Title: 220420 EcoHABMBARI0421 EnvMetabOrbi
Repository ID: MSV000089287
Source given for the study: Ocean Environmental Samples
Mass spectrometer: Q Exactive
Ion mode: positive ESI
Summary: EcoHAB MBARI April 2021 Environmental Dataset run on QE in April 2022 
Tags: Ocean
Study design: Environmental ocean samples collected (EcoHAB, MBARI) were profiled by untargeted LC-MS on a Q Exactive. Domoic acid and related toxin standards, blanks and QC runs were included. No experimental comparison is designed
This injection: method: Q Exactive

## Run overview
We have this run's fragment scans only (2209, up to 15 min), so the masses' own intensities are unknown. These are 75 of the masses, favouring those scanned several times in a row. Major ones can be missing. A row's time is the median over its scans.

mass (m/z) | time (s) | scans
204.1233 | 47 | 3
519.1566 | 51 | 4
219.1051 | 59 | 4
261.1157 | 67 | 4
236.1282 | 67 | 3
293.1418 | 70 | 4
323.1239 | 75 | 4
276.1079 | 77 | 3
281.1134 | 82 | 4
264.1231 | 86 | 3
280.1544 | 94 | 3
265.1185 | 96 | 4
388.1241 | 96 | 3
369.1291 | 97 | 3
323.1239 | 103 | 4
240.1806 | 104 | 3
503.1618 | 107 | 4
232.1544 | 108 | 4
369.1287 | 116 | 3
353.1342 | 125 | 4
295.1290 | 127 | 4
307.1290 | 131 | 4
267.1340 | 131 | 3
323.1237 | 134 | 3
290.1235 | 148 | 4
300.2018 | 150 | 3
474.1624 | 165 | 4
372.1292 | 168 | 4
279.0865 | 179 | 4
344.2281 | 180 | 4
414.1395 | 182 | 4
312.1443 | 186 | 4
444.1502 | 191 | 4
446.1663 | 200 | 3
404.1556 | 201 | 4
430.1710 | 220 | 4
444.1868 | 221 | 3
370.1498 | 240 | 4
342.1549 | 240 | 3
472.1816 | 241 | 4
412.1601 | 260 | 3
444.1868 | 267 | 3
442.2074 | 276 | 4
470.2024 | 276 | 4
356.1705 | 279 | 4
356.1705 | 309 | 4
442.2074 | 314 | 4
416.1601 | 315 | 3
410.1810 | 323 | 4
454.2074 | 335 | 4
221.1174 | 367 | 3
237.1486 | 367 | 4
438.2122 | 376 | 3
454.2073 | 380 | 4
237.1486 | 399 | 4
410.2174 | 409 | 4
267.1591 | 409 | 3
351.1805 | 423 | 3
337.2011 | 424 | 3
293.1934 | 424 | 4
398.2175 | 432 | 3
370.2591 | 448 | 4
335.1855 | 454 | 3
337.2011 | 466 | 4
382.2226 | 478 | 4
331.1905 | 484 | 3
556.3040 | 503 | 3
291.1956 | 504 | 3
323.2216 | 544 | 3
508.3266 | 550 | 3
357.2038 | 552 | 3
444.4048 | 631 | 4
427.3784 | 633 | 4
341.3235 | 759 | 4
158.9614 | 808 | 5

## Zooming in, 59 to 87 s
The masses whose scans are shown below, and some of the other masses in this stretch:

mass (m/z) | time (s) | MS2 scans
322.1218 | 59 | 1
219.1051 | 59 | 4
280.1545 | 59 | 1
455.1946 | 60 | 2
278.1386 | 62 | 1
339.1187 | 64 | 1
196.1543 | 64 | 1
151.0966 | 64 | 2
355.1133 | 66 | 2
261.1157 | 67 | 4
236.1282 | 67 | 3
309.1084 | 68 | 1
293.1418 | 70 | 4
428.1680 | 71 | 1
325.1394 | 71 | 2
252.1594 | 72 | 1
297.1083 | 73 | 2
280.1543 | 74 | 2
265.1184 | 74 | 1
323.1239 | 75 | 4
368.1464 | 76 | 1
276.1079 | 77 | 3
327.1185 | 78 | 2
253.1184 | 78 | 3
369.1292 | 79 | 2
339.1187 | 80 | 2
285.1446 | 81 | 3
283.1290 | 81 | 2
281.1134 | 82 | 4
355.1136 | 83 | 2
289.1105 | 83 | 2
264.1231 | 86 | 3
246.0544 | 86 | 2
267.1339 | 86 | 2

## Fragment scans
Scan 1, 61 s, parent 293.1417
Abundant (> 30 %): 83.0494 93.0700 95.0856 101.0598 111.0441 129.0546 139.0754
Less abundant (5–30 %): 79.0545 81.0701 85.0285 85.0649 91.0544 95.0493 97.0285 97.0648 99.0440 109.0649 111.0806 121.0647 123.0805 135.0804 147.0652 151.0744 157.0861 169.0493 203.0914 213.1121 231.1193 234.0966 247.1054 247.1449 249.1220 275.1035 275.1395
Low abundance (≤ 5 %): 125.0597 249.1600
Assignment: Ranked ion formulas (unconfirmed): C13H25O5S+ 0.67. The first would be C13H24O5S as [M+H]+. Assuming C13H25O5S+: assigned product ions: 213.1121 C11H17O4+, 203.0914 C9H15O5+, 157.0861 C8H13O3+, 147.0652 C6H11O4+, 139.0754 C8H11O2+, 135.0804 C9H11O+, 129.0546 C6H9O3+, 125.0597 C7H9O2+, 123.0805 C8H11O+, 121.0647 C8H9O+, 111.0806 C7H11O+, 111.0441 C6H7O2+, 109.0649 C7H9O+, 101.0598 C5H9O2+, 99.0440 C5H7O2+, 97.0648 C6H9O+, 97.0285 C5H5O2+, 95.0856 C7H11+, 95.0493 C6H7O+, 93.0700 C7H9+, 91.0544 C7H7+, 85.0649 C5H9O+, 85.0285 C4H5O2+, 83.0494 C5H7O+, 81.0701 C6H9+, 79.0545 C6H7+.

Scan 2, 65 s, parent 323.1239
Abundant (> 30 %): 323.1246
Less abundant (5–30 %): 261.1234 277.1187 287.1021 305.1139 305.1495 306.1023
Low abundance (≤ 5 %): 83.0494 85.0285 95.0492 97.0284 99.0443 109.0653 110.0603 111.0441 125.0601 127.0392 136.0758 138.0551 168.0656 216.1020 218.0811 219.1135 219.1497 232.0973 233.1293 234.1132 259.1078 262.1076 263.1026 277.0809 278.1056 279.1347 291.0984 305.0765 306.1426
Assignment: Composition C15H19N2O6+; not identified further. (p = 0.99).
Peaks:
83.0494 C5H7O+
85.0285 C4H5O2+
95.0492 C6H7O+
97.0284 C5H5O2+
99.0443 C5H7O2+
109.0653 C7H9O+
110.0603 C6H8NO+
111.0441 C6H7O2+
125.0601 C7H9O2+ (loss of C8H10N2O4)
127.0392 C6H7O3+ (loss of C9H12N2O3)
136.0758 C8H10NO+ (loss of C7H9NO5)
138.0551 C7H8NO2+ (loss of C8H11NO4)
168.0656 C8H10NO3+ (loss of C7H9NO3)
216.1020 C13H14NO2+ (loss of C2H5NO4)
218.0811 C12H12NO3+ (loss of C3H7NO3)
219.1135 C12H15N2O2+ (loss of C3H4O4)
232.0973 C13H14NO3+ (loss of C2H5NO3)
233.1293 C13H17N2O2+ (loss of C2H2O4)
234.1132 C13H16NO3+ (loss of C2H3NO3)
259.1078 C14H15N2O3+ (loss of CH2O2 + H2O)
261.1234 C14H17N2O3+ (loss of CH2O3)
262.1076 C14H16NO4+ (loss of CH3NO2)
263.1026 C13H15N2O4+ (loss of C2H4O2)
277.1187 C14H17N2O4+ (loss of CH2O2)
279.1347 C14H19N2O4+ (loss of CO2)
287.1021 C15H15N2O4+ (loss of 2 H2O)
291.0984 C14H15N2O5+ (loss of CH4O)
305.1139 C15H17N2O5+ (loss of H2O)
323.1246 C15H19N2O6+ precursor

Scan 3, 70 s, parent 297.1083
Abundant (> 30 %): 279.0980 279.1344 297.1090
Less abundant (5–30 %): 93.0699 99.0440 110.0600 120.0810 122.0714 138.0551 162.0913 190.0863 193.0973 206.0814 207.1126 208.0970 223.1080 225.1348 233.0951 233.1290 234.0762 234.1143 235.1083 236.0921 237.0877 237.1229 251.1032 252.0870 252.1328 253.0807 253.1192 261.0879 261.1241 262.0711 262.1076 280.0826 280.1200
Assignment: Composition C13H17N2O6+; not identified further. (p = 1.00).
Peaks:
93.0699 C7H9+
99.0440 C5H7O2+ (loss of C8H10N2O4)
110.0600 C6H8NO+ (loss of C7H9NO5)
120.0810 C8H10N+ (loss of C5H7NO6)
138.0551 C7H8NO2+ (loss of C6H9NO4)
162.0913 C10H12NO+ (loss of C3H5NO5)
190.0863 C11H12NO2+ (loss of C2H5NO4)
193.0973 C10H13N2O2+ (loss of C3H4O4)
206.0814 C11H12NO3+ (loss of C2H5NO3)
207.1126 C11H15N2O2+ (loss of C2H2O4)
208.0970 C11H14NO3+ (loss of C2H3NO3)
223.1080 C11H15N2O3+ (loss of C2H2O3)
234.0762 C12H12NO4+ (loss of CH5NO2)
235.1083 C12H15N2O3+ (loss of CH2O3)
236.0921 C12H14NO4+ (loss of CH3NO2)
237.0877 C11H13N2O4+ (loss of C2H4O2)
251.1032 C12H15N2O4+ (loss of CH2O2)
252.0870 C12H14NO5+ (loss of CH3NO)
253.1192 C12H17N2O4+ (loss of CO2)
261.0879 C13H13N2O4+ (loss of 2 H2O)
262.0711 C13H12NO5+ (loss of H2O + NH3)
279.0980 C13H15N2O5+ (loss of H2O)
280.0826 C13H14NO6+ (loss of NH3)
297.1090 C13H17N2O6+ precursor

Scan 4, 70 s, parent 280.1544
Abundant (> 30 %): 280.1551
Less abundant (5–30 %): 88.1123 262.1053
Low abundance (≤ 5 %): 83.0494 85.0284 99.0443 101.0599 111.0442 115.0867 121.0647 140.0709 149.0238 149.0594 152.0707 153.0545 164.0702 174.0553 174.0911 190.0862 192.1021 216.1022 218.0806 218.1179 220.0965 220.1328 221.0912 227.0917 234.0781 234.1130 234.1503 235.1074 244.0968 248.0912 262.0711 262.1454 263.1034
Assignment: Composition C15H22NO4+; not identified further. (p = 0.98).
Peaks:
83.0494 C5H7O+ (loss of C10H15NO3)
85.0284 C4H5O2+ (loss of C11H17NO2)
88.1123 C5H14N+ (loss of C10H8O4)
99.0443 C5H7O2+ (loss of C10H15NO2)
101.0599 C5H9O2+ (loss of C10H13NO2)
111.0442 C6H7O2+ (loss of C9H15NO2)
121.0647 C8H9O+ (loss of C7H13NO3)
140.0709 C7H10NO2+ (loss of C8H12O2)
149.0238 C8H5O3+ (loss of C7H17NO)
149.0594 C9H9O2+ (loss of C6H13NO2)
152.0707 C8H10NO2+ (loss of C7H12O2)
153.0545 C8H9O3+ (loss of C7H13NO)
164.0702 C9H10NO2+ (loss of C6H12O2)
174.0911 C11H12NO+ (loss of C4H10O3)
190.0862 C11H12NO2+ (loss of C4H10O2)
192.1021 C11H14NO2+ (loss of C4H8O2)
216.1022 C13H14NO2+
218.0806 C12H12NO3+
218.1179 C13H16NO2+ (loss of C2H6O2)
220.0965 C12H14NO3+ (loss of C3H8O)
220.1328 C13H18NO2+ (loss of C2H4O2)
234.1130 C13H16NO3+ (loss of C2H6O)
280.1551 C15H22NO4+ precursor

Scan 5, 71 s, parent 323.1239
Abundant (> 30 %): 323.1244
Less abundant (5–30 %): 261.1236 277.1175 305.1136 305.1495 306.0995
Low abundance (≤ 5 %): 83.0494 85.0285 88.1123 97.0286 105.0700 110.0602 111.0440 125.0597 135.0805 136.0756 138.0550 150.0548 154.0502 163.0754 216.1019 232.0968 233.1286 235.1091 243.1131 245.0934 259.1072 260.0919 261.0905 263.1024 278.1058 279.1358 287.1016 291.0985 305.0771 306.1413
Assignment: Composition C15H19N2O6+; not identified further. (p = 0.99).
Peaks:
83.0494 C5H7O+
85.0285 C4H5O2+
88.1123 C5H14N+
97.0286 C5H5O2+
105.0700 C8H9+
110.0602 C6H8NO+
111.0440 C6H7O2+
125.0597 C7H9O2+ (loss of C8H10N2O4)
135.0805 C9H11O+ (loss of C6H8N2O5)
136.0756 C8H10NO+ (loss of C7H9NO5)
138.0550 C7H8NO2+ (loss of C8H11NO4)
150.0548 C8H8NO2+ (loss of C7H11NO4)
154.0502 C7H8NO3+ (loss of C8H11NO3)
163.0754 C10H11O2+ (loss of C5H8N2O4)
216.1019 C13H14NO2+ (loss of C2H5NO4)
232.0968 C13H14NO3+ (loss of C2H5NO3)
233.1286 C13H17N2O2+ (loss of C2H2O4)
243.1131 C14H15N2O2+ (loss of CH4O4)
259.1072 C14H15N2O3+ (loss of CH2O2 + H2O)
260.0919 C14H14NO4+ (loss of CH5NO2)
261.1236 C14H17N2O3+ (loss of CH2O3)
263.1024 C13H15N2O4+ (loss of C2H4O2)
291.0985 C14H15N2O5+ (loss of CH4O)
305.1136 C15H17N2O5+ (loss of H2O)
323.1244 C15H19N2O6+ precursor

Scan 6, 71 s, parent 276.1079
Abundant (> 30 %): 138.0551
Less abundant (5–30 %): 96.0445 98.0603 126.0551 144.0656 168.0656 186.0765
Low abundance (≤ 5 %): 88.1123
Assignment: Composition C11H18NO7+; not identified further. (p = 1.00). Class: Organooxygen compounds.
Peaks:
88.1123 C5H14N+ (loss of C6H4O7)
96.0445 C5H6NO+ (loss of C6H12O6)
98.0603 C5H8NO+ (loss of C6H10O6)
126.0551 C6H8NO2+ (loss of C5H10O5)
138.0551 C7H8NO2+ (loss of C4H10O5)
144.0656 C6H10NO3+ (loss of C5H8O4)
168.0656 C8H10NO3+ (loss of C3H8O4)
186.0765 C8H12NO4+ (loss of C3H6O3)

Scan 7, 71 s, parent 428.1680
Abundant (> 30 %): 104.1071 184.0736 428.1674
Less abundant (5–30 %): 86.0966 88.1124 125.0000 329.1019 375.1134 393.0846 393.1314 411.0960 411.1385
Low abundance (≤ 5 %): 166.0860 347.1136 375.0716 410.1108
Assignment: Composition C16H31NO10P+; not identified further. (p = 0.96). Class: Glycerophospholipids.
Candidates for C16H30NO10P [M+H]+, with the chance of each:
0.05 CC(=O)OC(COC(=O)CCCCC(=O)O)COP(=O)([O-])OCC[N+](C)(C)C (in silico)
0.04 CC(=O)OCC(COP(=O)([O-])OCC[N+](C)(C)C)OC(=O)CCCCC(=O)O (in silico)
0.03 C[N+](C)(C)CCOP(=O)([O-])OCC(OC(=O)CCCCCCC(=O)O)C(=O)O (in silico)
0.88 none of these
Peaks:
86.0966 C5H12N+
88.1124 C5H14N+
104.1071 C5H14NO+
125.0000 C2H6O4P+
166.0860 C9H12NO2+
184.0736 C5H15NO4P+
393.1314 C16H26O9P+ (loss of H2O + NH3)
428.1674 C16H31NO10P+ precursor

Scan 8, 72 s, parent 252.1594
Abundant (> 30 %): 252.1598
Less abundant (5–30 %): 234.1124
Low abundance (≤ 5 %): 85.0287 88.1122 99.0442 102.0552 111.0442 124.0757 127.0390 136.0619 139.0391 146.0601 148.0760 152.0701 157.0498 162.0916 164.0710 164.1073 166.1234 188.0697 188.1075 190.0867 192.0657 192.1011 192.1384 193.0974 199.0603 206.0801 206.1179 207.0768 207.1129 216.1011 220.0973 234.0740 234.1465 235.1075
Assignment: Ion formula probably C14H22NO3+.

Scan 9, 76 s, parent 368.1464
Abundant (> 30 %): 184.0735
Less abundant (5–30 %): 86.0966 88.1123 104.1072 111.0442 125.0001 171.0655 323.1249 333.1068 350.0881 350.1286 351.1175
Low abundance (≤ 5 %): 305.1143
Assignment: By mass alone: 171.0655 C8H11O4+, 111.0442 C6H7O2+, 104.1072 C5H14NO+, 88.1123 C5H14N+, 86.0966 C5H12N+. Ranked ion formulas (unconfirmed): C16H22N3O7+ 0.17.

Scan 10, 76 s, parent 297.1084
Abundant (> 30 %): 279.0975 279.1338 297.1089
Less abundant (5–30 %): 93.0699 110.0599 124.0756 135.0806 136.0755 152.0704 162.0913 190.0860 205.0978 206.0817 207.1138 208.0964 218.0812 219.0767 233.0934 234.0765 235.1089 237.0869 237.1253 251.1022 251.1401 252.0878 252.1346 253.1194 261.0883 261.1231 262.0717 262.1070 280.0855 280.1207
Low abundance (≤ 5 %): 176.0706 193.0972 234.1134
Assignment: Composition C13H17N2O6+; not identified further. (p = 1.00).
Peaks:
93.0699 C7H9+
110.0599 C6H8NO+ (loss of C7H9NO5)
124.0756 C7H10NO+ (loss of C6H7NO5)
135.0806 C9H11O+ (loss of C4H6N2O5)
136.0755 C8H10NO+ (loss of C5H7NO5)
152.0704 C8H10NO2+ (loss of C5H7NO4)
162.0913 C10H12NO+ (loss of C3H5NO5)
176.0706 C10H10NO2+ (loss of C3H7NO4)
190.0860 C11H12NO2+ (loss of C2H5NO4)
193.0972 C10H13N2O2+ (loss of C3H4O4)
205.0978 C11H13N2O2+ (loss of C2H4O4)
206.0817 C11H12NO3+ (loss of C2H5NO3)
207.1138 C11H15N2O2+ (loss of C2H2O4)
208.0964 C11H14NO3+ (loss of C2H3NO3)
218.0812 C12H12NO3+ (loss of CH5NO3)
219.0767 C11H11N2O3+ (loss of C2H6O3)
234.0765 C12H12NO4+ (loss of CH5NO2)
235.1089 C12H15N2O3+ (loss of CH2O3)
237.0869 C11H13N2O4+ (loss of C2H4O2)
251.1022 C12H15N2O4+ (loss of CH2O2)
252.0878 C12H14NO5+ (loss of CH3NO)
253.1194 C12H17N2O4+ (loss of CO2)
261.0883 C13H13N2O4+ (loss of 2 H2O)
262.0717 C13H12NO5+ (loss of H2O + NH3)
279.0975 C13H15N2O5+ (loss of H2O)
297.1089 C13H17N2O6+ precursor

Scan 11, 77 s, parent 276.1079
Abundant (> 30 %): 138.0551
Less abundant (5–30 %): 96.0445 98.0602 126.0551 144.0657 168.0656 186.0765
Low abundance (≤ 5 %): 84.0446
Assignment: Composition C11H18NO7+; not identified further. (p = 1.00). Class: Organooxygen compounds.
Peaks:
84.0446 C4H6NO+ (loss of C7H12O6)
96.0445 C5H6NO+ (loss of C6H12O6)
98.0602 C5H8NO+ (loss of C6H10O6)
126.0551 C6H8NO2+ (loss of C5H10O5)
138.0551 C7H8NO2+ (loss of C4H10O5)
144.0657 C6H10NO3+ (loss of C5H8O4)
168.0656 C8H10NO3+ (loss of C3H8O4)
186.0765 C8H12NO4+ (loss of C3H6O3)

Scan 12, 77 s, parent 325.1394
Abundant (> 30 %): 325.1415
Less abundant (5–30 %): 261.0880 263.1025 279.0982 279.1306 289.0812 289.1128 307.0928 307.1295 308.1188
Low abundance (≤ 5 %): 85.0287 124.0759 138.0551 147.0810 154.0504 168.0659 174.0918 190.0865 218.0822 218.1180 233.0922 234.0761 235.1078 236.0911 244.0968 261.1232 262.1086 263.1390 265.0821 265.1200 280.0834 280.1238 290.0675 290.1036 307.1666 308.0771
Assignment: C15H21N2O6+; most likely C15H20N2O6 as [M+H]+. No structure assigned. This scan alone may not settle the call. (p = 0.71).
Peaks:
85.0287 C4H5O2+
124.0759 C7H10NO+
138.0551 C7H8NO2+ (loss of C8H13NO4)
147.0810 C10H11O+ (loss of C5H10N2O5)
154.0504 C7H8NO3+ (loss of C8H13NO3)
168.0659 C8H10NO3+ (loss of C7H11NO3)
174.0918 C11H12NO+ (loss of C4H9NO5)
190.0865 C11H12NO2+ (loss of C4H9NO4)
218.0822 C12H12NO3+ (loss of C3H9NO3)
218.1180 C13H16NO2+ (loss of C2H5NO4)
233.0922 C12H13N2O3+ (loss of C3H8O3)
234.0761 C12H12NO4+ (loss of C3H9NO2)
235.1078 C12H15N2O3+ (loss of C3H6O3)
236.0911 C12H14NO4+ (loss of C3H7NO2)
244.0968 C14H14NO3+
261.0880 C13H13N2O4+
261.1232 C14H17N2O3+ (loss of CH2O2 + H2O)
262.1086 C14H16NO4+ (loss of CH5NO2)
263.1025 C13H15N2O4+ (loss of C2H6O2)
263.1390 C14H19N2O3+ (loss of CH2O3)
265.0821 C12H13N2O5+ (loss of C3H8O)
279.0982 C13H15N2O5+ (loss of C2H6O)
307.1295 C15H19N2O5+ (loss of H2O)
325.1415 C15H21N2O6+ precursor

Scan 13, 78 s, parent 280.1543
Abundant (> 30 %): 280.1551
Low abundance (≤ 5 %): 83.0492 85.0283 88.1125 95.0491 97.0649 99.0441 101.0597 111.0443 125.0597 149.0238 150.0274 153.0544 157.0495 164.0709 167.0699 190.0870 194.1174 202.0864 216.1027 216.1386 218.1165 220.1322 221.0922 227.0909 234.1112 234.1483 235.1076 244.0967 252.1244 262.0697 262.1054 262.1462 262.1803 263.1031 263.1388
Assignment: Composition C15H22NO4+; not identified further. (p = 0.95).
Peaks:
83.0492 C5H7O+ (loss of C10H15NO3)
85.0283 C4H5O2+ (loss of C11H17NO2)
88.1125 C5H14N+ (loss of C10H8O4)
95.0491 C6H7O+ (loss of C9H15NO3)
97.0649 C6H9O+ (loss of C9H13NO3)
99.0441 C5H7O2+ (loss of C10H15NO2)
101.0597 C5H9O2+ (loss of C10H13NO2)
111.0443 C6H7O2+ (loss of C9H15NO2)
125.0597 C7H9O2+ (loss of C8H13NO2)
149.0238 C8H5O3+ (loss of C7H17NO)
153.0544 C8H9O3+ (loss of C7H13NO)
157.0495 C7H9O4+ (loss of C8H13N)
164.0709 C9H10NO2+ (loss of C6H12O2)
167.0699 C9H11O3+ (loss of C6H11NO)
190.0870 C11H12NO2+ (loss of C4H10O2)
194.1174 C11H16NO2+ (loss of C4H6O2)
202.0864 C12H12NO2+
216.1027 C13H14NO2+
216.1386 C14H18NO+ (loss of CH2O2 + H2O)
234.1483 C14H20NO2+ (loss of CH2O2)
280.1551 C15H22NO4+ precursor

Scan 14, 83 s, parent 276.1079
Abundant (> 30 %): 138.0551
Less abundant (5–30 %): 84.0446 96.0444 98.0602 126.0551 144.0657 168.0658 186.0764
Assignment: Composition C11H18NO7+; not identified further. (p = 1.00). Class: Organooxygen compounds.
Peaks:
84.0446 C4H6NO+ (loss of C7H12O6)
96.0444 C5H6NO+ (loss of C6H12O6)
98.0602 C5H8NO+ (loss of C6H10O6)
126.0551 C6H8NO2+ (loss of C5H10O5)
138.0551 C7H8NO2+ (loss of C4H10O5)
144.0657 C6H10NO3+ (loss of C5H8O4)
168.0658 C8H10NO3+ (loss of C3H8O4)
186.0764 C8H12NO4+ (loss of C3H6O3)

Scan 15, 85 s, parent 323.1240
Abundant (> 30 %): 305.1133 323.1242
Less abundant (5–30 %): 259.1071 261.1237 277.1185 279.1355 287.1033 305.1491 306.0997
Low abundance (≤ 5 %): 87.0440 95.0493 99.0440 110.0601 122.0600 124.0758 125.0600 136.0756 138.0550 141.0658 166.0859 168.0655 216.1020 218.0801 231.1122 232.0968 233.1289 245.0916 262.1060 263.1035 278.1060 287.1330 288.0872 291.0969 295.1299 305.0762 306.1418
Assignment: Composition C15H19N2O6+; not identified further. (p = 0.99).
Peaks:
87.0440 C4H7O2+
95.0493 C6H7O+
99.0440 C5H7O2+
110.0601 C6H8NO+
122.0600 C7H8NO+
124.0758 C7H10NO+ (loss of C8H9NO5)
125.0600 C7H9O2+ (loss of C8H10N2O4)
136.0756 C8H10NO+ (loss of C7H9NO5)
138.0550 C7H8NO2+ (loss of C8H11NO4)
141.0658 C6H9N2O2+ (loss of C9H10O4)
166.0859 C9H12NO2+ (loss of C6H7NO4)
168.0655 C8H10NO3+ (loss of C7H9NO3)
216.1020 C13H14NO2+ (loss of C2H5NO4)
231.1122 C13H15N2O2+ (loss of C2H4O4)
232.0968 C13H14NO3+ (loss of C2H5NO3)
233.1289 C13H17N2O2+ (loss of C2H2O4)
245.0916 C13H13N2O3+ (loss of C2H6O3)
259.1071 C14H15N2O3+ (loss of CH2O2 + H2O)
261.1237 C14H17N2O3+ (loss of CH2O3)
263.1035 C13H15N2O4+ (loss of C2H4O2)
277.1185 C14H17N2O4+ (loss of CH2O2)
287.1033 C15H15N2O4+ (loss of 2 H2O)
288.0872 C15H14NO5+ (loss of H2O + NH3)
291.0969 C14H15N2O5+ (loss of CH4O)
295.1299 C14H19N2O5+ (loss of CO)
305.1133 C15H17N2O5+ (loss of H2O)
323.1242 C15H19N2O6+ precursor

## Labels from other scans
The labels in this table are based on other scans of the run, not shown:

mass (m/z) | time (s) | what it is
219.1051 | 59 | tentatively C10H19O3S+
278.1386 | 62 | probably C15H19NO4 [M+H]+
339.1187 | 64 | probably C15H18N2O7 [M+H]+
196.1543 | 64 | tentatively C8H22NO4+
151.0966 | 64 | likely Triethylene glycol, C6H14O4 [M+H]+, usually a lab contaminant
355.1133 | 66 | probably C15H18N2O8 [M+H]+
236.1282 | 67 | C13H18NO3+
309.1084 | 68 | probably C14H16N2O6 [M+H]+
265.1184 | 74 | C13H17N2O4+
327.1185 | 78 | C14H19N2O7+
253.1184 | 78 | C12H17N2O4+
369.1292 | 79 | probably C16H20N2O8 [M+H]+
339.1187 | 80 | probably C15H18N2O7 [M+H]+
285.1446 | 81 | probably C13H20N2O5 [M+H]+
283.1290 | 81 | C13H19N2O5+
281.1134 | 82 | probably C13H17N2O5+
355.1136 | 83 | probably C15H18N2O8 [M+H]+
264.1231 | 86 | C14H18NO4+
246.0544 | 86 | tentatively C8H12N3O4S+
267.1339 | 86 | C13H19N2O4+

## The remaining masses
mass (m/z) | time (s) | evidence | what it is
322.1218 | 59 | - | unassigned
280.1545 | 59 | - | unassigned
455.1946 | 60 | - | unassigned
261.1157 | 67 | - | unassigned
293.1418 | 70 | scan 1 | unassigned
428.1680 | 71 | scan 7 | C16H31NO10P+
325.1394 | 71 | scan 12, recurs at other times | probably C15H20N2O6 [M+H]+ (perhaps background, or a peak's tail)
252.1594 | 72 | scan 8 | tentatively C14H22NO3+
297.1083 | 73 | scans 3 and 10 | C13H17N2O6+
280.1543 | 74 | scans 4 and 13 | C15H22NO4+
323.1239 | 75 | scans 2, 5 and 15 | C15H19N2O6+
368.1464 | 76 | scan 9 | unassigned
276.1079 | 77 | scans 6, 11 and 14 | C11H18NO7+
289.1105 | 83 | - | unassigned